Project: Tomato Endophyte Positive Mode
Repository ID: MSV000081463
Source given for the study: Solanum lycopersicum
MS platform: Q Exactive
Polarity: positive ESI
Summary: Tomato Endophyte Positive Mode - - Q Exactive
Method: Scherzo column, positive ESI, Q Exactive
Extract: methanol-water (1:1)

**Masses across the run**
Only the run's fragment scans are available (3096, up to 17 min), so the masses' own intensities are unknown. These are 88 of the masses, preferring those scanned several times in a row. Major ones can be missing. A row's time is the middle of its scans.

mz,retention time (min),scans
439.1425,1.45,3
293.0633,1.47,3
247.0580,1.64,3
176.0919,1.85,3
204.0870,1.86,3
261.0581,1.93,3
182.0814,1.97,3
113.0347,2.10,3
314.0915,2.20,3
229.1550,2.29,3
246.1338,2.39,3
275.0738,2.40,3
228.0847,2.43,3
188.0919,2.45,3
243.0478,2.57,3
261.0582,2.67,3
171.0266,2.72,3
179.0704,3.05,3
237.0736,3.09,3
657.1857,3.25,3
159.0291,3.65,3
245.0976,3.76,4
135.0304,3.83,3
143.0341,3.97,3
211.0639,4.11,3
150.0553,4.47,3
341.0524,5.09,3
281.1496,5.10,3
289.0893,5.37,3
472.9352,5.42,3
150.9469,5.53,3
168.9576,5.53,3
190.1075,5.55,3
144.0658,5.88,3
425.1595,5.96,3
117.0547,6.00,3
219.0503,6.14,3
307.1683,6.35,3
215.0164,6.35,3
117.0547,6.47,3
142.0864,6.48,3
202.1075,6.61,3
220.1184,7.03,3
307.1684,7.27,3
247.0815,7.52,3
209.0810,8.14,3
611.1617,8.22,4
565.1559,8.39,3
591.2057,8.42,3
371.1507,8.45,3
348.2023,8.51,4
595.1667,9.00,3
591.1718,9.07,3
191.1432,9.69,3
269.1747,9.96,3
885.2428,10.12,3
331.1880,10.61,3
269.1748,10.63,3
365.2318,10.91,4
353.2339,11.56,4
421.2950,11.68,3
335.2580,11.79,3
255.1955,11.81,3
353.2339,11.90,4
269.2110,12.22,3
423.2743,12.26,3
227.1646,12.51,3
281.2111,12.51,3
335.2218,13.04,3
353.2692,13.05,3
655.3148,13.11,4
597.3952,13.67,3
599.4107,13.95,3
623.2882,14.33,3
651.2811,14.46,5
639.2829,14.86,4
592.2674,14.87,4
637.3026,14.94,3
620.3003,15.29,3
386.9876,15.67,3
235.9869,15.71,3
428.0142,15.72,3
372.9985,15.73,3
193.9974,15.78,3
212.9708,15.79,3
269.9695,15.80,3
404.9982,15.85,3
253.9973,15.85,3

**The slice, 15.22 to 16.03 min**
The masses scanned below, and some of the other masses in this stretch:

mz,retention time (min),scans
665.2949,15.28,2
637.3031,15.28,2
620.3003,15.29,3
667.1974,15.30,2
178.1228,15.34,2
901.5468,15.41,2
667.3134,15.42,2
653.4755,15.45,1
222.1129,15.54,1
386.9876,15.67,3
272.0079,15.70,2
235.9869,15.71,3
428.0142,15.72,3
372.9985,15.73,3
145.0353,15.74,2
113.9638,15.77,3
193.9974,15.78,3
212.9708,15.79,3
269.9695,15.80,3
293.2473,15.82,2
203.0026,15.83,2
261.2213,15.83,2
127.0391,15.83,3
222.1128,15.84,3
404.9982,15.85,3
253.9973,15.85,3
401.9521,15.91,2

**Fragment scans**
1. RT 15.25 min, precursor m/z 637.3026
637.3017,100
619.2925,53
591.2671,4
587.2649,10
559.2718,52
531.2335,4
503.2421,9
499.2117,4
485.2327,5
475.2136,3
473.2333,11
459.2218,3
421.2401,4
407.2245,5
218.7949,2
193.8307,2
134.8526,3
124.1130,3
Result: Ion C37H41N4O6+, likely [M+H]+ of C37H40N4O6; structure open. Confidence 0.95. Class: Tetrapyrroles and derivatives.
Fragment ions:
  m/z 124.1130 C8H14N+
  m/z 407.2245 C27H27N4+
  m/z 421.2401 C28H29N4+
  m/z 499.2117 C31H31O6+
  m/z 559.2718 C35H35N4O3+ loss of C2H6O3
  m/z 587.2649 C36H35N4O4+
  m/z 619.2925 C37H39N4O5+ loss of H2O
  m/z 637.3017 precursor

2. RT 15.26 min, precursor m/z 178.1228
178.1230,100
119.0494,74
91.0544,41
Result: Composition C11H16NO+; not identified further. Confidence 1.00.
Candidates for C11H16NO [M]+, with the chance of each:
  trimethyl(phenacyl)azanium, C[N+](C)(C)CC(=O)c1ccccc1: 28%
  (2-formylphenyl)methyl-trimethylazanium, C[N+](C)(C)Cc1ccccc1C=O: 18%
  [(E)-2-(4-hydroxyphenyl)ethenyl]-trimethylazanium, C[N+](C)(C)C=Cc1ccc(O)cc1: 13%
  trimethyl-(4-methylbenzoyl)azanium, Cc1ccc(C(=O)[N+](C)(C)C)cc1: 5%
  none of these: 36%
Fragment ions:
  m/z 91.0544 C7H7+ loss of C4H9NO
  m/z 119.0494 C8H7O+ loss of C3H9N
  m/z 178.1230 precursor

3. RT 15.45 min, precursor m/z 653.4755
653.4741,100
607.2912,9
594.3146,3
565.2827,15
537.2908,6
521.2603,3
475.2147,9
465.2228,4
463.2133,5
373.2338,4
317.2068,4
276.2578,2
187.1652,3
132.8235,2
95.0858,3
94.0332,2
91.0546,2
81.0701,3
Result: Best ion formula, uncertain: C39H66NaO6+. This spectrum alone may not be enough to confirm it.

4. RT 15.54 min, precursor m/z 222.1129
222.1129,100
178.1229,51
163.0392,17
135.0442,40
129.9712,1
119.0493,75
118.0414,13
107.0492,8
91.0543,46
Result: Composition C12H16NO3+; not identified further. Confidence 1.00.
Fragment ions:
  m/z 91.0543 C7H7+
  m/z 107.0492 C7H7O+
  m/z 118.0414 C8H6O+•
  m/z 119.0493 C8H7O+
  m/z 135.0442 C8H7O2+ loss of C4H9NO
  m/z 163.0392 C9H7O3+ loss of C3H9N
  m/z 178.1229 C11H16NO+ loss of CO2
  m/z 222.1129 precursor

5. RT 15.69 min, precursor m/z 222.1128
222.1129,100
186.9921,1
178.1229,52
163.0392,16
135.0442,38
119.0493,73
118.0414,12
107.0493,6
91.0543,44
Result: Composition C12H16NO3+; not identified further. Confidence 1.00.
Fragment ions:
  m/z 91.0543 C7H7+
  m/z 107.0493 C7H7O+
  m/z 118.0414 C8H6O+•
  m/z 119.0493 C8H7O+
  m/z 135.0442 C8H7O2+ loss of C4H9NO
  m/z 163.0392 C9H7O3+ loss of C3H9N
  m/z 178.1229 C11H16NO+ loss of CO2
  m/z 222.1129 precursor

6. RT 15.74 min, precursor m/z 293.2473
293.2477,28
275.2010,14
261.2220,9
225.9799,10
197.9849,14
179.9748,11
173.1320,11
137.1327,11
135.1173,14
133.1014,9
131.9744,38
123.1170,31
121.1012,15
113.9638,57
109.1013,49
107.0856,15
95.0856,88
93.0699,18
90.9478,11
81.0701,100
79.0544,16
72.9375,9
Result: Ion C19H33O2+, likely [M+H]+ of C19H32O2; structure open. Confidence 0.90. Class: Fatty Acyls.
Fragment ions:
  m/z 79.0544 C6H7+
  m/z 81.0701 C6H9+
  m/z 93.0699 C7H9+
  m/z 95.0856 C7H11+
  m/z 107.0856 C8H11+
  m/z 109.1013 C8H13+
  m/z 121.1012 C9H13+
  m/z 123.1170 C9H15+
  m/z 133.1014 C10H13+
  m/z 135.1173 C10H15+
  m/z 137.1327 C10H17+
  m/z 261.2220 C18H29O+ loss of CH4O
  m/z 293.2477 precursor

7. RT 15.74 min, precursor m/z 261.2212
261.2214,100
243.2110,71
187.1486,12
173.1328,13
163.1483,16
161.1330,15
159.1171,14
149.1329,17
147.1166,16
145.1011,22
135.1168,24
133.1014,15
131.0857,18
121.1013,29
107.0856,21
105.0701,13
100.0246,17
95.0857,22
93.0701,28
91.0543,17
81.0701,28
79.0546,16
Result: Composition C18H29O+; not identified further. Confidence 1.00. Class: Fatty Acyls.
Fragment ions:
  m/z 79.0546 C6H7+
  m/z 81.0701 C6H9+
  m/z 91.0543 C7H7+
  m/z 93.0701 C7H9+
  m/z 95.0857 C7H11+
  m/z 105.0701 C8H9+
  m/z 107.0856 C8H11+
  m/z 121.1013 C9H13+
  m/z 131.0857 C10H11+
  m/z 133.1014 C10H13+
  m/z 135.1168 C10H15+
  m/z 145.1011 C11H13+
  m/z 147.1166 C11H15+
  m/z 149.1329 C11H17+
  m/z 159.1171 C12H15+
  m/z 161.1330 C12H17+
  m/z 163.1483 C12H19+ loss of C6H10O
  m/z 173.1328 C13H17+ loss of C5H12O
  m/z 187.1486 C14H19+ loss of C4H10O
  m/z 243.2110 C18H27+ loss of H2O
  m/z 261.2214 precursor

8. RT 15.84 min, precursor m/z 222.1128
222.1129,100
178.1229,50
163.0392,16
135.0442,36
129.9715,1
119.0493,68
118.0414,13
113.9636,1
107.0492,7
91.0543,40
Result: Composition C12H16NO3+; not identified further. Confidence 1.00.
Fragment ions:
  m/z 91.0543 C7H7+
  m/z 107.0492 C7H7O+
  m/z 118.0414 C8H6O+•
  m/z 119.0493 C8H7O+
  m/z 135.0442 C8H7O2+ loss of C4H9NO
  m/z 163.0392 C9H7O3+ loss of C3H9N
  m/z 178.1229 C11H16NO+ loss of CO2
  m/z 222.1129 precursor

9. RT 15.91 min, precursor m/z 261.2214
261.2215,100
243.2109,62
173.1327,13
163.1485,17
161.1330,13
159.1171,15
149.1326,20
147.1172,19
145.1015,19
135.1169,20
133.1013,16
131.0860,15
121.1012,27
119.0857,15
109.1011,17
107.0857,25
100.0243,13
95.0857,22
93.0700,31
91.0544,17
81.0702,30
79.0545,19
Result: Composition C18H29O+; not identified further. Confidence 1.00. Class: Fatty Acyls.
Fragment ions:
  m/z 79.0545 C6H7+
  m/z 81.0702 C6H9+
  m/z 91.0544 C7H7+
  m/z 93.0700 C7H9+
  m/z 95.0857 C7H11+
  m/z 107.0857 C8H11+
  m/z 109.1011 C8H13+
  m/z 119.0857 C9H11+
  m/z 121.1012 C9H13+
  m/z 131.0860 C10H11+
  m/z 133.1013 C10H13+
  m/z 135.1169 C10H15+
  m/z 145.1015 C11H13+
  m/z 147.1172 C11H15+
  m/z 149.1326 C11H17+
  m/z 159.1171 C12H15+
  m/z 161.1330 C12H17+
  m/z 163.1485 C12H19+ loss of C6H10O
  m/z 173.1327 C13H17+ loss of C5H12O
  m/z 243.2109 C18H27+ loss of H2O
  m/z 261.2215 precursor

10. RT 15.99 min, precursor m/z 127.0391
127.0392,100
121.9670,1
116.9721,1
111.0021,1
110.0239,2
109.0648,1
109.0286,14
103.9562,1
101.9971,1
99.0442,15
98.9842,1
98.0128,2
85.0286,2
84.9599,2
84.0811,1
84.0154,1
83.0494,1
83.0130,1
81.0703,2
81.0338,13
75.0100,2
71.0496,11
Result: Composition C6H7O3+; not identified further. Confidence 1.00.
Fragment ions:
  m/z 71.0496 C4H7O+ loss of C2O2
  m/z 81.0338 C5H5O+ loss of CH2O2
  m/z 83.0130 C4H3O2+ loss of C2H4O
  m/z 83.0494 C5H7O+ loss of CO2
  m/z 85.0286 C4H5O2+ loss of C2H2O
  m/z 99.0442 C5H7O2+ loss of CO
  m/z 109.0286 C6H5O2+ loss of H2O
  m/z 127.0392 precursor

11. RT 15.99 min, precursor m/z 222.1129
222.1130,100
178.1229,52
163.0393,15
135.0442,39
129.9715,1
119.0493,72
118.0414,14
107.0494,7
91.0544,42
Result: Composition C12H16NO3+; not identified further. Confidence 1.00.
Fragment ions:
  m/z 91.0544 C7H7+
  m/z 107.0494 C7H7O+
  m/z 118.0414 C8H6O+•
  m/z 119.0493 C8H7O+
  m/z 135.0442 C8H7O2+ loss of C4H9NO
  m/z 163.0393 C9H7O3+ loss of C3H9N
  m/z 178.1229 C11H16NO+ loss of CO2
  m/z 222.1130 precursor

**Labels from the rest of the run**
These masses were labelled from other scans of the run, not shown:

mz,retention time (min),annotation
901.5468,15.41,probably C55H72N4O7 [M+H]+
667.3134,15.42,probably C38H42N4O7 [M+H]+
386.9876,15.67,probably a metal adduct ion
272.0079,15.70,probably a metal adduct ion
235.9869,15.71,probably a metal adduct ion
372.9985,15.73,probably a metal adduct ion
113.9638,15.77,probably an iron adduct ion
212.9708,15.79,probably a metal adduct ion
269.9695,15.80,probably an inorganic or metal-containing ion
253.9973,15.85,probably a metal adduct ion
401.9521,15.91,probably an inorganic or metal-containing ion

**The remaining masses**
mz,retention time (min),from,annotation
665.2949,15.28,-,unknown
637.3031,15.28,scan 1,probably C37H40N4O6 [M+H]+
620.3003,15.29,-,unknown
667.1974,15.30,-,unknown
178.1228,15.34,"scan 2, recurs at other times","C11H16NO+ (perhaps background, or a peak's tail)"
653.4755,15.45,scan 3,tentatively C39H66NaO6+
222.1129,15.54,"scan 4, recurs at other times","C12H16NO3+ (perhaps background, or a peak's tail)"
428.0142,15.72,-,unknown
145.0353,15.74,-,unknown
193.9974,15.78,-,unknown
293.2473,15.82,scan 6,probably C19H32O2 [M+H]+
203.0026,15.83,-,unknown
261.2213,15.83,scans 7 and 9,C18H29O+
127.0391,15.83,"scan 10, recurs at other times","C6H7O3+ (perhaps background, or a peak's tail)"
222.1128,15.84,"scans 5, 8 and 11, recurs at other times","C12H16NO3+ (perhaps background, or a peak's tail)"
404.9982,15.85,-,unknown